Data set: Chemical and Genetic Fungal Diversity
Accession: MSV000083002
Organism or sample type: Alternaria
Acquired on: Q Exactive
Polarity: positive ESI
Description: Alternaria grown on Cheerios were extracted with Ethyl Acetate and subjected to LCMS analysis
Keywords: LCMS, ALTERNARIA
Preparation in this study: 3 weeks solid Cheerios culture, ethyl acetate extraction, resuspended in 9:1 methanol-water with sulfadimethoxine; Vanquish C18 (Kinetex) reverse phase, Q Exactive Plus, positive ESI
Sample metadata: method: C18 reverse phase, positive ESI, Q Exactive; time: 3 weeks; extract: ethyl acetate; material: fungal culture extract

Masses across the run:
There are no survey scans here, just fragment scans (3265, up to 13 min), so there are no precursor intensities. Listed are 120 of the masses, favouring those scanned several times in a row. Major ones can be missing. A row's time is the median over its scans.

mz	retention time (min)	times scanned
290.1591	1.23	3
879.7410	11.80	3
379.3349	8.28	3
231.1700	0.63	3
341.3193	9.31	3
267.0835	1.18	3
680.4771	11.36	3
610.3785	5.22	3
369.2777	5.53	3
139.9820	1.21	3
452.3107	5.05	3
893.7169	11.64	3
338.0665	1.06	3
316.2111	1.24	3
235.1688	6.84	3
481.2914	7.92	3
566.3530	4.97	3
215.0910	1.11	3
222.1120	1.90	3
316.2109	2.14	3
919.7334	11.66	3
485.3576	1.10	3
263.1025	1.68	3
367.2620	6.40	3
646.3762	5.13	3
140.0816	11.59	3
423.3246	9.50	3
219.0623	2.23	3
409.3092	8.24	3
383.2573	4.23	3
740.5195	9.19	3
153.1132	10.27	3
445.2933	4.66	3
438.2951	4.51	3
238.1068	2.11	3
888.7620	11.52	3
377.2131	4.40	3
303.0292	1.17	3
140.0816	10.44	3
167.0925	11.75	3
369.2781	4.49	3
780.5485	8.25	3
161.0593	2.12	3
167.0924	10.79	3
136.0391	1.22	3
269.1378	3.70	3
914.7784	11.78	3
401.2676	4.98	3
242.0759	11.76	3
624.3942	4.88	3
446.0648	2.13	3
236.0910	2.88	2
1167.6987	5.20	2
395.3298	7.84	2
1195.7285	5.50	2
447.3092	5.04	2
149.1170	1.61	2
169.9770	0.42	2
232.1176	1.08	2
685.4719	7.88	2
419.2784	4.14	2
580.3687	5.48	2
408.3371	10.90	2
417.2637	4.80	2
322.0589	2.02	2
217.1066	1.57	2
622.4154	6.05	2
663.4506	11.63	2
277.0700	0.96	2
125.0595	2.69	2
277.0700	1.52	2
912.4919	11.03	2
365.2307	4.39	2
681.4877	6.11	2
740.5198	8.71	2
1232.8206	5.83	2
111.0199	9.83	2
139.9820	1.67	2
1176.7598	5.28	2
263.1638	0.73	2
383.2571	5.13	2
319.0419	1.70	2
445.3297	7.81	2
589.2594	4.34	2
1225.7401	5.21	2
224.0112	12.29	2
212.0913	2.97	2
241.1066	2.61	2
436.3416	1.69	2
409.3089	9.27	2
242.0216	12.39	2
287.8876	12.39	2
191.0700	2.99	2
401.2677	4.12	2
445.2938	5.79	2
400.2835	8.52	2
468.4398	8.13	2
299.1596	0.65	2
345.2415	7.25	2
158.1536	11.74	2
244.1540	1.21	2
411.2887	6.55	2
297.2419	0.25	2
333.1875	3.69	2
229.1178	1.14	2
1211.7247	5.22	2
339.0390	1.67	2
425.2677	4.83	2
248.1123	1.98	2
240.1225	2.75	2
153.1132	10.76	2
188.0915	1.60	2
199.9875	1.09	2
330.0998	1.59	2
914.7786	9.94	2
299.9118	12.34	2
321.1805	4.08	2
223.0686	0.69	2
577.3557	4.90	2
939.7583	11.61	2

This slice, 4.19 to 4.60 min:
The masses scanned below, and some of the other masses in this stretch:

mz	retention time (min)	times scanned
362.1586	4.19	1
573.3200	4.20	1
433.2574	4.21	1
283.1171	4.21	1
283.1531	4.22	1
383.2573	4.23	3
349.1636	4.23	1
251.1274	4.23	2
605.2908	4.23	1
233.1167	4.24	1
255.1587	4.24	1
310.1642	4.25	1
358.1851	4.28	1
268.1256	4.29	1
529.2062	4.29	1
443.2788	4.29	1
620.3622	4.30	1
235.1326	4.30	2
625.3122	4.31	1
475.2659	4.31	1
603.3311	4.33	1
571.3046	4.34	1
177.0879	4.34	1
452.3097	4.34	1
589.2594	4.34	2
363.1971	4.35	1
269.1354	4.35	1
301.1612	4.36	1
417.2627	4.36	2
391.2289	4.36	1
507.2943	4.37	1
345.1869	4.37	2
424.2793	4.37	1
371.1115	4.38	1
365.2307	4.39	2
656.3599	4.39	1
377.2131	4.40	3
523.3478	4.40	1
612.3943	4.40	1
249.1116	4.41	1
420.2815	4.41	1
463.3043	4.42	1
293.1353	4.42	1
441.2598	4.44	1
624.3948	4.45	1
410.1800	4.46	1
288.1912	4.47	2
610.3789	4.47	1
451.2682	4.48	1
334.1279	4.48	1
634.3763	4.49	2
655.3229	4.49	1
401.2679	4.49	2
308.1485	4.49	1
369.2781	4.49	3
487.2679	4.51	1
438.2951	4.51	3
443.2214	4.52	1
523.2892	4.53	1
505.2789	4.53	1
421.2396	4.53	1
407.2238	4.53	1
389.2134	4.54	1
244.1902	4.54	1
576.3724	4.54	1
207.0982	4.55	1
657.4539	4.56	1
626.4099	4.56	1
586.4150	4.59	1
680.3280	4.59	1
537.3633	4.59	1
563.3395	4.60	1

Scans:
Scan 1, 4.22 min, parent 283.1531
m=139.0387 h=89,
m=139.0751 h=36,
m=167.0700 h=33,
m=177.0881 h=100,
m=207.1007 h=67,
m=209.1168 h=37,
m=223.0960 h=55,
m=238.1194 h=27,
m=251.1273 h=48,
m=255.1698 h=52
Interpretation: Likely calcium adduct ion: CaC9H27N2O5+.

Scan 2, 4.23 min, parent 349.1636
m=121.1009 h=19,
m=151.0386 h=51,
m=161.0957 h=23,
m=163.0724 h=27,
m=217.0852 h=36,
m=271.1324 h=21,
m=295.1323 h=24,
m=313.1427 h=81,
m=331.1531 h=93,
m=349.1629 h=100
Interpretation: Likely formula C19H24O6 ([M+H]+, ion C19H25O6+).
Peaks:
  121.1009 = C9H13+
  151.0386 = C8H7O3+ loss of C11H18O3
  161.0957 = C11H13O+ loss of C8H12O5
  217.0852 = C13H13O3+ loss of C6H12O3
  271.1324 = C17H19O3+ loss of C2H6O3
  295.1323 = C19H19O3+ loss of 3 H2O
  313.1427 = C19H21O4+ loss of 2 H2O
  331.1531 = C19H23O5+ loss of H2O
  349.1629 = precursor

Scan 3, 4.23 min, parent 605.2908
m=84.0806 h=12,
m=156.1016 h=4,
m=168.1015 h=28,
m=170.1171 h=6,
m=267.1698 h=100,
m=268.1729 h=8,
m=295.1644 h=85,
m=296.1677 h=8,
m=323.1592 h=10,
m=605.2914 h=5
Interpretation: Low-mass fragments fit 170.1171 C9H16NO2+, 84.0806 C5H10N+.

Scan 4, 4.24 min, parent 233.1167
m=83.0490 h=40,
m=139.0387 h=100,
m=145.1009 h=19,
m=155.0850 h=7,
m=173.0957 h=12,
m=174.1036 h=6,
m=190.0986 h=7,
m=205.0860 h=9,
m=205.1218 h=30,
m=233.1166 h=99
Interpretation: Composition C14H17O3+; not identified further.
Peaks:
  83.0490 = C5H7O+ loss of C9H10O2
  139.0387 = C7H7O3+ loss of C7H10
  145.1009 = C11H13+ loss of C3H4O3
  155.0850 = C12H11+ loss of C2H6O3
  173.0957 = C12H13O+ loss of C2H4O2
  205.0860 = C12H13O3+ loss of C2H4
  205.1218 = C13H17O2+ loss of CO
  233.1166 = precursor

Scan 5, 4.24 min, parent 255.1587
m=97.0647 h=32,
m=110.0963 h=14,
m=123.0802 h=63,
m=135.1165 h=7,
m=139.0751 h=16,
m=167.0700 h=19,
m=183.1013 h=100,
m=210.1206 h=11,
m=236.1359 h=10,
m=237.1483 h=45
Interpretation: Composition C14H23O4+; not identified further.
Peaks:
  97.0647 = C6H9O+ loss of C8H14O3
  123.0802 = C8H11O+ loss of C6H12O3
  135.1165 = C10H15+ loss of C4H8O4
  139.0751 = C8H11O2+ loss of C6H12O2
  167.0700 = C9H11O3+ loss of C5H12O
  183.1013 = C10H15O3+ loss of C4H8O
  237.1483 = C14H21O3+ loss of H2O

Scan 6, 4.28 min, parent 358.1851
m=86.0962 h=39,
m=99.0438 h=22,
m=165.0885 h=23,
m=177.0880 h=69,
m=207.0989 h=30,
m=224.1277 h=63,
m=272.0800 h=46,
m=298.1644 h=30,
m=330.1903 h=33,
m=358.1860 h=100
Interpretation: Composition C17H28NO7+; not identified further. This scan alone may not settle the call.
Peaks:
  86.0962 = C5H12N+
  99.0438 = C5H7O2+
  224.1277 = C12H18NO3+ loss of C5H10O4
  298.1644 = C15H24NO5+ loss of C2H4O2
  330.1903 = C16H28NO6+ loss of CO
  358.1860 = precursor

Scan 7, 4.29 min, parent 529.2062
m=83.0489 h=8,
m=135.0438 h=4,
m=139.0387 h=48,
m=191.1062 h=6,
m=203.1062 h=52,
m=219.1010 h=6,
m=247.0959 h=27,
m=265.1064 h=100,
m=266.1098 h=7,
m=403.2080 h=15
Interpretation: Composition C28H33O10+; not identified further.
Peaks:
  83.0489 = C5H7O+
  135.0438 = C8H7O2+
  139.0387 = C7H7O3+
  191.1062 = C12H15O2+
  203.1062 = C13H15O2+
  219.1010 = C13H15O3+
  247.0959 = C14H15O4+
  265.1064 = C14H17O5+

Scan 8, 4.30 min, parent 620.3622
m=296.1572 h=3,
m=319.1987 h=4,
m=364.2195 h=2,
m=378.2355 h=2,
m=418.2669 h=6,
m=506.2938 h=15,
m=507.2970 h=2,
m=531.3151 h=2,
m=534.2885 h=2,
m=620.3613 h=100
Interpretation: Likely formula C29H51N5O8 ([M+Na]+, ion C29H51N5NaO8+).
Peaks:
  296.1572 = C12H23N3NaO4+
  319.1987 = C16H28N2NaO3+
  506.2938 = C23H41N5NaO6+ loss of C6H10O2
  534.2885 = C24H41N5NaO7+ loss of C5H10O
  620.3613 = precursor

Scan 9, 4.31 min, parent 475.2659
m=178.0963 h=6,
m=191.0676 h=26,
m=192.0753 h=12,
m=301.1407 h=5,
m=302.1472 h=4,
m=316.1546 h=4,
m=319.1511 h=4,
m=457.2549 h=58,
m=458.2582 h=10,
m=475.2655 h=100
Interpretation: Likely formula C25H40O7 ([M+Na]+, ion C25H40NaO7+).
Peaks:
  191.0676 = C9H12NaO3+
  301.1407 = C16H22NaO4+ loss of C9H18O3
  319.1511 = C16H24NaO5+ loss of C9H16O2
  457.2549 = C25H38NaO6+ loss of H2O
  475.2655 = precursor

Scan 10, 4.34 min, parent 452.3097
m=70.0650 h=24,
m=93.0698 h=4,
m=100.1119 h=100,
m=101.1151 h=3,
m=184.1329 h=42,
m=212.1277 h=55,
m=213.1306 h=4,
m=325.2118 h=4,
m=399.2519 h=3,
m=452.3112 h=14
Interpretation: Likely formula C24H41N3O5 ([M+H]+, ion C24H42N3O5+).
Peaks:
  70.0650 = C4H8N+
  100.1119 = C6H14N+
  184.1329 = C10H18NO2+
  212.1277 = C11H18NO3+
  452.3112 = precursor

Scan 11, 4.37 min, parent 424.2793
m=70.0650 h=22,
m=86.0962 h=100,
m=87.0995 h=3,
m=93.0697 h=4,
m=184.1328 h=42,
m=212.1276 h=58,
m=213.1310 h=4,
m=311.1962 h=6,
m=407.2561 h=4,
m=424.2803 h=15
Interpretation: Likely formula C22H37N3O5 ([M+H]+, ion C22H38N3O5+).
Peaks:
  70.0650 = C4H8N+
  86.0962 = C5H12N+
  93.0697 = C7H9+
  184.1328 = C10H18NO2+
  212.1276 = C11H18NO3+
  311.1962 = C16H27N2O4+ loss of C6H11NO
  424.2803 = precursor

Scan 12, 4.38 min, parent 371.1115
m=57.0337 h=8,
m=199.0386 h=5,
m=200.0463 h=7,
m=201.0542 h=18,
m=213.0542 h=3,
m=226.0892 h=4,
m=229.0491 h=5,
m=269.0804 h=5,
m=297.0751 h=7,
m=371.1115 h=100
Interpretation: Likely formula C20H18O7 ([M+H]+, ion C20H19O7+).
Peaks:
  57.0337 = C3H5O+
  199.0386 = C12H7O3+ loss of C8H12O4
  200.0463 = C12H8O3+•
  201.0542 = C12H9O3+ loss of C8H10O4
  213.0542 = C13H9O3+ loss of C7H10O4
  229.0491 = C13H9O4+ loss of C7H10O3
  269.0804 = C16H13O4+ loss of C4H6O3
  297.0751 = C17H13O5+ loss of C3H6O2
  371.1115 = precursor

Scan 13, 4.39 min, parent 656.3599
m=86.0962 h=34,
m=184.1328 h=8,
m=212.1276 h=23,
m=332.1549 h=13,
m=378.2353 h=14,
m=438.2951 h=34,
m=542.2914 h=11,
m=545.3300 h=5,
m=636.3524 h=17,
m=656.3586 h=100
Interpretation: Losses from the precursor: HF to 636.3524. Low-mass fragments fit 86.0962 C5H12N+.

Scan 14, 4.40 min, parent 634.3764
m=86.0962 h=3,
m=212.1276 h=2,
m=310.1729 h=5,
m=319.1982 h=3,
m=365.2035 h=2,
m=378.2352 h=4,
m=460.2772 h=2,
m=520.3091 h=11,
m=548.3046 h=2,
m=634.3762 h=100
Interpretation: Likely formula C30H53N5O8 ([M+Na]+, ion C30H53N5NaO8+). Likely class: Peptidomimetics.
Peaks:
  86.0962 = C5H12N+
  212.1276 = C11H18NO3+
  310.1729 = C13H25N3NaO4+
  520.3091 = C24H43N5NaO6+ loss of C6H10O2
  634.3762 = precursor

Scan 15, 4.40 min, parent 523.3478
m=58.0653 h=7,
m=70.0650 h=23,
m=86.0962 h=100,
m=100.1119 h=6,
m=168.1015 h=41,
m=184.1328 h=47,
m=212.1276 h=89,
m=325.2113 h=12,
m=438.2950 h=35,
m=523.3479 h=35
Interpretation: Likely formula C27H46N4O6 ([M+H]+, ion C27H47N4O6+).
Peaks:
  58.0653 = C3H8N+
  70.0650 = C4H8N+
  86.0962 = C5H12N+
  100.1119 = C6H14N+
  168.1015 = C9H14NO2+
  184.1328 = C10H18NO2+
  212.1276 = C11H18NO3+
  325.2113 = C17H29N2O4+ loss of C10H18N2O2
  438.2950 = C23H40N3O5+ loss of C4H7NO
  523.3479 = precursor

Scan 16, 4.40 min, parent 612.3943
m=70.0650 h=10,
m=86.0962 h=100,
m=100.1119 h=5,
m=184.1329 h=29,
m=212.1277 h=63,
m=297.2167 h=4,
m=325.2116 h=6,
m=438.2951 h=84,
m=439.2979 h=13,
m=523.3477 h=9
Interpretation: Appears at about the same time as scan 14, and the two masses fit one molecule, C30H53N5O8, as [M+Na]+ there and [M+H]+ here. So this ion is probably C30H54N5O8+.
Peaks:
  70.0650 = C4H8N+
  86.0962 = C5H12N+
  100.1119 = C6H14N+
  184.1329 = C10H18NO2+
  212.1277 = C11H18NO3+
  297.2167 = C16H29N2O3+
  325.2116 = C17H29N2O4+
  438.2951 = C23H40N3O5+ loss of C7H14N2O3
  523.3477 = C27H47N4O6+ loss of C3H7NO2

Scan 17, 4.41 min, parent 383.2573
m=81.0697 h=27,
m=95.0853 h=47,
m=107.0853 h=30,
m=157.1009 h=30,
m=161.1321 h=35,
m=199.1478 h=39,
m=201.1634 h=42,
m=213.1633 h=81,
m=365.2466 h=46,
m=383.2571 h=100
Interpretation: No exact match. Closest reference: 9-acetyl-17-hydroxy-10,14-dimethyl-20-oxahexacyclo[11.9.0.0<2,10>.0<4,9>.0<14, 19>.0<19,21>]docosane, CC(=O)C12CCCCC1CC1C3CC4OC45CC(O)CCC5(C)C3CCC12C ([M+H-H2O]+ 369.2788), shifted by +13.9793 (+O -H2). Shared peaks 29, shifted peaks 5. Ion formula C25H35O3+. Most simply CH2 oxidized to a carbonyl, position undetermined. Treat the relationship as a lead only.
Peaks:
  81.0697 = C6H9+
  95.0853 = C7H11+
  107.0853 = C8H11+
  157.1009 = C12H13+
  161.1321 = C12H17+
  199.1478 = C15H19+ loss of C10H16O3
  201.1634 = C15H21+ loss of C10H14O3
  213.1633 = C16H21+ loss of C9H14O3
  365.2466 = C25H33O2+ loss of H2O
  383.2571 = precursor

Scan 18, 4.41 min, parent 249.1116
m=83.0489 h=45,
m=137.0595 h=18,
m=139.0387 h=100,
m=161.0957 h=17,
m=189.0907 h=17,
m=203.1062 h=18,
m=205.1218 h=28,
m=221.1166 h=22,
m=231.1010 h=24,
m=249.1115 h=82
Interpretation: Composition C14H17O4+; not identified further.
Peaks:
  83.0489 = C5H7O+ loss of C9H10O3
  137.0595 = C8H9O2+ loss of C6H8O2
  139.0387 = C7H7O3+ loss of C7H10O
  161.0957 = C11H13O+ loss of C3H4O3
  189.0907 = C12H13O2+ loss of C2H4O2
  203.1062 = C13H15O2+ loss of CH2O2
  205.1218 = C13H17O2+ loss of CO2
  221.1166 = C13H17O3+ loss of CO
  231.1010 = C14H15O3+ loss of H2O
  249.1115 = precursor

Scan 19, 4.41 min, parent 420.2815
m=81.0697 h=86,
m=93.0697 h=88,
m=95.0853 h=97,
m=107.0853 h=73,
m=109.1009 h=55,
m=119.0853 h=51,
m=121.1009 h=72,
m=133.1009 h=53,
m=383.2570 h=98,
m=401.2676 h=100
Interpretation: Ion formula probably C25H39O5+. What was isolated is the M+1 isotope of that ion.

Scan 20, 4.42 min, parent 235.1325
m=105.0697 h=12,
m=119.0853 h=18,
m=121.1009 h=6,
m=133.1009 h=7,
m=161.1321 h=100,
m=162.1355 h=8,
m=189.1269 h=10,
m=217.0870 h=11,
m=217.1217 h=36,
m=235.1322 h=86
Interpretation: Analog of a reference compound (CC(C(=O)O)=C1C=CC2(C)CCC(=O)C(C)C2C1=O); mass difference -27.9949, -CO. 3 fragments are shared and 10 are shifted. Likely C14H18O3, observed as [M+H]+. Treat the relationship as a lead only.
Peaks:
  105.0697 = C8H9+ loss of C6H10O3
  119.0853 = C9H11+ loss of C5H8O3
  121.1009 = C9H13+ loss of C5H6O3
  133.1009 = C10H13+ loss of C4H6O3
  161.1321 = C12H17+ loss of C2H2O3
  189.1269 = C13H17O+ loss of CH2O2
  217.1217 = C14H17O2+ loss of H2O
  235.1322 = precursor

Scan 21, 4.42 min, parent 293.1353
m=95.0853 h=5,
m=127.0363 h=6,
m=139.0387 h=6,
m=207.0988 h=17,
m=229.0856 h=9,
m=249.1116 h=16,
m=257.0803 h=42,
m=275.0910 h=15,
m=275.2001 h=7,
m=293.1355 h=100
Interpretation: Ion formula probably C14H22NaO5+. Another ion of the same compound would help confirm this.

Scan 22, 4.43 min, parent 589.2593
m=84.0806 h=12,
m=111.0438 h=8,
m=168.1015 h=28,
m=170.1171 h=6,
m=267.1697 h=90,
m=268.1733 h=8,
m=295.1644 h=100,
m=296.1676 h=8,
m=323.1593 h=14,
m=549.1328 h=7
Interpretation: Low-mass fragments fit 170.1171 C9H16NO2+, 111.0438 C6H7O2+, 84.0806 C5H10N+.

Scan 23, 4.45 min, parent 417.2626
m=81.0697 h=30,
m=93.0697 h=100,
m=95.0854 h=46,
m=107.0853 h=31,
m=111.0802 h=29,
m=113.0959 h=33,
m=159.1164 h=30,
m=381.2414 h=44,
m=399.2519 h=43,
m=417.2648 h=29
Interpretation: Composition C25H37O5+; not identified further.
Peaks:
  81.0697 = C6H9+
  93.0697 = C7H9+
  95.0854 = C7H11+
  107.0853 = C8H11+
  111.0802 = C7H11O+
  113.0959 = C7H13O+
  159.1164 = C12H15+
  381.2414 = C25H33O3+ loss of 2 H2O
  399.2519 = C25H35O4+ loss of H2O
  417.2648 = precursor

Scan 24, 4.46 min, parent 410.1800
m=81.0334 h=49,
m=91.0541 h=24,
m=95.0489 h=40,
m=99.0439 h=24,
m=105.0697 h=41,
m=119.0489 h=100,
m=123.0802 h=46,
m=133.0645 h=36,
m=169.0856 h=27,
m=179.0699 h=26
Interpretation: Ion formula probably C20H28NO8+.
Peaks:
  81.0334 = C5H5O+
  91.0541 = C7H7+
  95.0489 = C6H7O+
  99.0439 = C5H7O2+
  105.0697 = C8H9+
  119.0489 = C8H7O+
  123.0802 = C8H11O+
  133.0645 = C9H9O+
  169.0856 = C9H13O3+
  179.0699 = C10H11O3+
Chance of each structure for C20H24O8 [M+NH4]+:
  Vermiculine, CC(=O)CC1CCC(=O)C=CC(=O)OC(CC(C)=O)CCC(=O)C=CC(=O)O1: 0.21
  Vermiculinic acid, CC(=O)C=CCCC(=O)C=CC(=O)OC(CCC(=O)C=CC(=O)O)CC(C)=O: 0.13
  other: 0.66

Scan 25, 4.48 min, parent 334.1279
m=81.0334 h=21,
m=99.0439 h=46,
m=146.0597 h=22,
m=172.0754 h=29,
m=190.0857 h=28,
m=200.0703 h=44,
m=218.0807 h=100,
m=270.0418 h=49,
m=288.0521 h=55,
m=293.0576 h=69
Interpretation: Composition C17H20NO6+; not identified further.
Peaks:
  81.0334 = C5H5O+
  99.0439 = C5H7O2+
  146.0597 = C9H8NO+ loss of C8H12O5
  172.0754 = C11H10NO+ loss of C6H10O5
  190.0857 = C11H12NO2+ loss of C6H8O4
  200.0703 = C12H10NO2+ loss of C5H10O4
  218.0807 = C12H12NO3+ loss of C5H8O3

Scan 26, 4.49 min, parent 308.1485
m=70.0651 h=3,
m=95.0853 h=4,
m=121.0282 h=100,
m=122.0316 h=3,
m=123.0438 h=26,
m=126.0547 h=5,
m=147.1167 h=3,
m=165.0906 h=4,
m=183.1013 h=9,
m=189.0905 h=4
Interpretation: Composition C16H22NO5+; not identified further.
Peaks:
  121.0282 = C7H5O2+ loss of C9H17NO3
  123.0438 = C7H7O2+ loss of C9H15NO3
  165.0906 = C10H13O2+ loss of C6H9NO3
  183.1013 = C10H15O3+ loss of C6H7NO2
  189.0905 = C12H13O2+ loss of C4H9NO3

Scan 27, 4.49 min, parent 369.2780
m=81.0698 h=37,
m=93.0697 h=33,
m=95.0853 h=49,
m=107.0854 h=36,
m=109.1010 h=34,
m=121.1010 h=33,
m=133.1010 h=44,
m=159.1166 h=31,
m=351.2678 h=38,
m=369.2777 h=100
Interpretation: Composition C25H37O2+; not identified further.
Peaks:
  81.0698 = C6H9+
  93.0697 = C7H9+
  95.0853 = C7H11+
  107.0854 = C8H11+
  109.1010 = C8H13+
  121.1010 = C9H13+
  133.1010 = C10H13+
  159.1166 = C12H15+
  351.2678 = C25H35O+ loss of H2O
  369.2777 = precursor

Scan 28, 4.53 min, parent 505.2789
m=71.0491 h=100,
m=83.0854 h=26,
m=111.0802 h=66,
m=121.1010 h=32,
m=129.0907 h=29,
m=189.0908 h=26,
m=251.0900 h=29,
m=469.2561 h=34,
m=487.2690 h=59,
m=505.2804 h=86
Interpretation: Composition C28H41O8+; not identified further.
Peaks:
  71.0491 = C4H7O+
  83.0854 = C6H11+
  111.0802 = C7H11O+
  121.1010 = C9H13+
  129.0907 = C7H13O2+
  189.0908 = C12H13O2+
  251.0900 = C13H15O5+
  469.2561 = C28H37O6+ loss of 2 H2O
  487.2690 = C28H39O7+ loss of H2O
  505.2804 = precursor

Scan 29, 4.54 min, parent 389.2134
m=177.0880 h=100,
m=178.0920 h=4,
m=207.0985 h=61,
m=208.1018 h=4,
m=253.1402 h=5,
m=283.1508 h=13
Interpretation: Likely formula C15H28N6O6 ([M+H]+, ion C15H29N6O6+).
Peaks:
  177.0880 = C7H9N6+
  207.0985 = C8H11N6O+
  253.1402 = C10H17N6O2+ loss of C5H12O4
  283.1508 = C11H19N6O3+ loss of C4H10O3
Chance of each structure for C15H28N6O6 [M+H]+:
  COCN(COC)c1nc(N(COC)COC)nc(N2COC(C)OC2)n1: 0.10
  COCN(COC)c1nc(N(COC)COC)nc(N(COC)C(C)=O)n1 (in silico): 0.03
  other: 0.87

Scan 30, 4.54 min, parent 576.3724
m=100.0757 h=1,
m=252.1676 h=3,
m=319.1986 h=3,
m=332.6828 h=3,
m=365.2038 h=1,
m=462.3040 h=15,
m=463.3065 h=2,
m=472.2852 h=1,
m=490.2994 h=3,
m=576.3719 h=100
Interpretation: Low-mass fragments fit 100.0757 C5H10NO+.

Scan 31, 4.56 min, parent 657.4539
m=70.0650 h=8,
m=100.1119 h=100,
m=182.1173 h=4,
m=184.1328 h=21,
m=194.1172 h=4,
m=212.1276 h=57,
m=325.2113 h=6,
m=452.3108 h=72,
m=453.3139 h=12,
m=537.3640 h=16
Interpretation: Ion formula probably C32H61N6O8+. This scan alone may not settle the call.
Peaks:
  70.0650 = C4H8N+
  100.1119 = C6H14N+
  182.1173 = C10H16NO2+
  184.1328 = C10H18NO2+
  194.1172 = C11H16NO2+
  212.1276 = C11H18NO3+
  325.2113 = C17H29N2O4+
  452.3108 = C24H42N3O5+
  537.3640 = C28H49N4O6+ loss of C4H12N2O2

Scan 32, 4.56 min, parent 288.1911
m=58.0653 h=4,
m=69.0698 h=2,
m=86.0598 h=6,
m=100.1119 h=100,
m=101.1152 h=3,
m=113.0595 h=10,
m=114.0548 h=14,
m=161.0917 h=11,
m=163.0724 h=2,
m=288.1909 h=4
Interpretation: Likely formula C13H25N3O4 ([M+H]+, ion C13H26N3O4+). Likely class: Carboxylic acids and derivatives.
Peaks:
  86.0598 = C4H8NO+
  100.1119 = C6H14N+ loss of C7H12N2O4
  113.0595 = C6H9O2+ loss of C7H17N3O2
  114.0548 = C5H8NO2+ loss of C8H18N2O2
  161.0917 = C6H13N2O3+ loss of C7H13NO
  288.1909 = precursor

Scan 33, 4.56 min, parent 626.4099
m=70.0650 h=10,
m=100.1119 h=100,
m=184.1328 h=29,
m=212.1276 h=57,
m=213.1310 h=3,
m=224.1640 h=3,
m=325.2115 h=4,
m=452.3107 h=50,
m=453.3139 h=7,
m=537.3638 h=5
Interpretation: Likely formula C31H55N5O8 ([M+H]+, ion C31H56N5O8+).
Peaks:
  70.0650 = C4H8N+
  100.1119 = C6H14N+
  184.1328 = C10H18NO2+
  212.1276 = C11H18NO3+
  325.2115 = C17H29N2O4+
  452.3107 = C24H42N3O5+ loss of C7H14N2O3
  537.3638 = C28H49N4O6+ loss of C3H7NO2

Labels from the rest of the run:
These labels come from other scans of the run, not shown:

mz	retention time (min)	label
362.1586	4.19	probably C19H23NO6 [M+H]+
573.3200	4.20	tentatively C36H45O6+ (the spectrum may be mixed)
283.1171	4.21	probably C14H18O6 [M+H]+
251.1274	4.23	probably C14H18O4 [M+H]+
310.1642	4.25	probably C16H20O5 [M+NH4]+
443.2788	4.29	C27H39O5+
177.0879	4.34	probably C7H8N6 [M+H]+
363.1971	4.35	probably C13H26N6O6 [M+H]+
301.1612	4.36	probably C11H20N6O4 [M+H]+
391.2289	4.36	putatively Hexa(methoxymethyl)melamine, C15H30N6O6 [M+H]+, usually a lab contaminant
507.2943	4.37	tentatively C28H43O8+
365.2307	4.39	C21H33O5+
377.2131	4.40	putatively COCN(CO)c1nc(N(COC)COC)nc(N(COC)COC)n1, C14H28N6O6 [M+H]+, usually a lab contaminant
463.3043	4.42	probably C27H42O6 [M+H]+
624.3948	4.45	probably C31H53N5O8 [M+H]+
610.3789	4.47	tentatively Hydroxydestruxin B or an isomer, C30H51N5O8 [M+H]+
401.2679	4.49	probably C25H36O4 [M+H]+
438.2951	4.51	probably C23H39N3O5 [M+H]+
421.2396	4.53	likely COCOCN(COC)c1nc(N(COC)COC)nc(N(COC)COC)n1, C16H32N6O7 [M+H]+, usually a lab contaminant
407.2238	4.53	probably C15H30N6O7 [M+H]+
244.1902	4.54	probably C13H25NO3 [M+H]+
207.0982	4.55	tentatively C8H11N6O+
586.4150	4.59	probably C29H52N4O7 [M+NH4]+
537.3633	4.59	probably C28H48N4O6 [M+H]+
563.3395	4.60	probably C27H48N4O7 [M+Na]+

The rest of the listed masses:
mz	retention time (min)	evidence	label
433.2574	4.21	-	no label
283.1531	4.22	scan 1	probably a calcium adduct ion
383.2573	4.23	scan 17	C25H35O3+
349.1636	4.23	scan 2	probably C19H24O6 [M+H]+
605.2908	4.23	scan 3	no label
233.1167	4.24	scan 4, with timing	probably [M+H-H2O]+ of the molecule that gives 251.1274 (C14H18O4)
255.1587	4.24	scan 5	C14H23O4+
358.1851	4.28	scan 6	probably C17H28NO7+
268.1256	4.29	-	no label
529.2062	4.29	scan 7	C28H33O10+
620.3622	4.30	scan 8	probably C29H51N5O8 [M+Na]+
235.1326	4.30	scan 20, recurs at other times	probably C14H18O3 [M+H]+ (perhaps background, or a peak's tail)
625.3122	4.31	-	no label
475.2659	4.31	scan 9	probably C25H40O7 [M+Na]+
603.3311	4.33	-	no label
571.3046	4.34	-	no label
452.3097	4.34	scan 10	probably C24H41N3O5 [M+H]+
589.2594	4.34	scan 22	no label
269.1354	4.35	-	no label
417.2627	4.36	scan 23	C25H37O5+
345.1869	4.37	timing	probably [M+H-H2O]+ of the molecule that gives 363.1971 (C13H26N6O6)
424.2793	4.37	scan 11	probably C22H37N3O5 [M+H]+
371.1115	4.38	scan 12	probably C20H18O7 [M+H]+
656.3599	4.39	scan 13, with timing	probably [M+2Na-H]+ of the molecule that gives 612.3943 (C30H53N5O8)
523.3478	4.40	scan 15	probably C27H46N4O6 [M+H]+
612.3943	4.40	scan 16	probably C30H53N5O8 [M+H]+
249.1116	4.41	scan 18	C14H17O4+
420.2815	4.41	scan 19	perhaps an isotope peak of C25H39O5+
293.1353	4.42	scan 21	tentatively C14H22NaO5+
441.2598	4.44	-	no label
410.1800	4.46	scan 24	tentatively C20H28NO8+
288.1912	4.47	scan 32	probably C13H25N3O4 [M+H]+
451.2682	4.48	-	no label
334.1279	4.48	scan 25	C17H20NO6+
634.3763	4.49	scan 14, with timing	probably [M+Na]+ of the molecule that gives 612.3943 (C30H53N5O8)
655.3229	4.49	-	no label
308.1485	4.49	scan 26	C16H22NO5+
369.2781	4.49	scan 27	C25H37O2+
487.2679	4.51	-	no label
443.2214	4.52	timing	probably [M+Na]+ of the molecule that gives 421.2396 (likely COCOCN(COC)c1nc(N(COC)COC)nc(N(COC)COC)n1), usually a lab contaminant
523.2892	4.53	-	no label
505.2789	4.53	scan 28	C28H41O8+
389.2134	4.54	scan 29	probably C15H28N6O6 [M+H]+
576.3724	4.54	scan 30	no label
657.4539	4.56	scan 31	tentatively C32H61N6O8+
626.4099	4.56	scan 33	probably C31H55N5O8 [M+H]+
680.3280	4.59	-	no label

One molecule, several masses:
- At 4.23 min, 2 masses probably come from one molecule, C14H18O4: 251.1274 [M+H]+ and 233.1167 [M+H-H2O]+.
- At 4.35 min, 2 masses probably come from one molecule, C13H26N6O6: 363.1971 [M+H]+ and 345.1869 [M+H-H2O]+.
- At 4.40 min, 3 masses probably come from one molecule, C30H53N5O8: 612.3943 [M+H]+, 634.3763 [M+Na]+ and 656.3599 [M+2Na-H]+.
- At 4.53 min, 2 masses probably come from one molecule, likely COCOCN(COC)c1nc(N(COC)COC)nc(N(COC)COC)n1 (C16H32N6O7), usually a lab contaminant: 421.2396 [M+H]+ and 443.2214 [M+Na]+.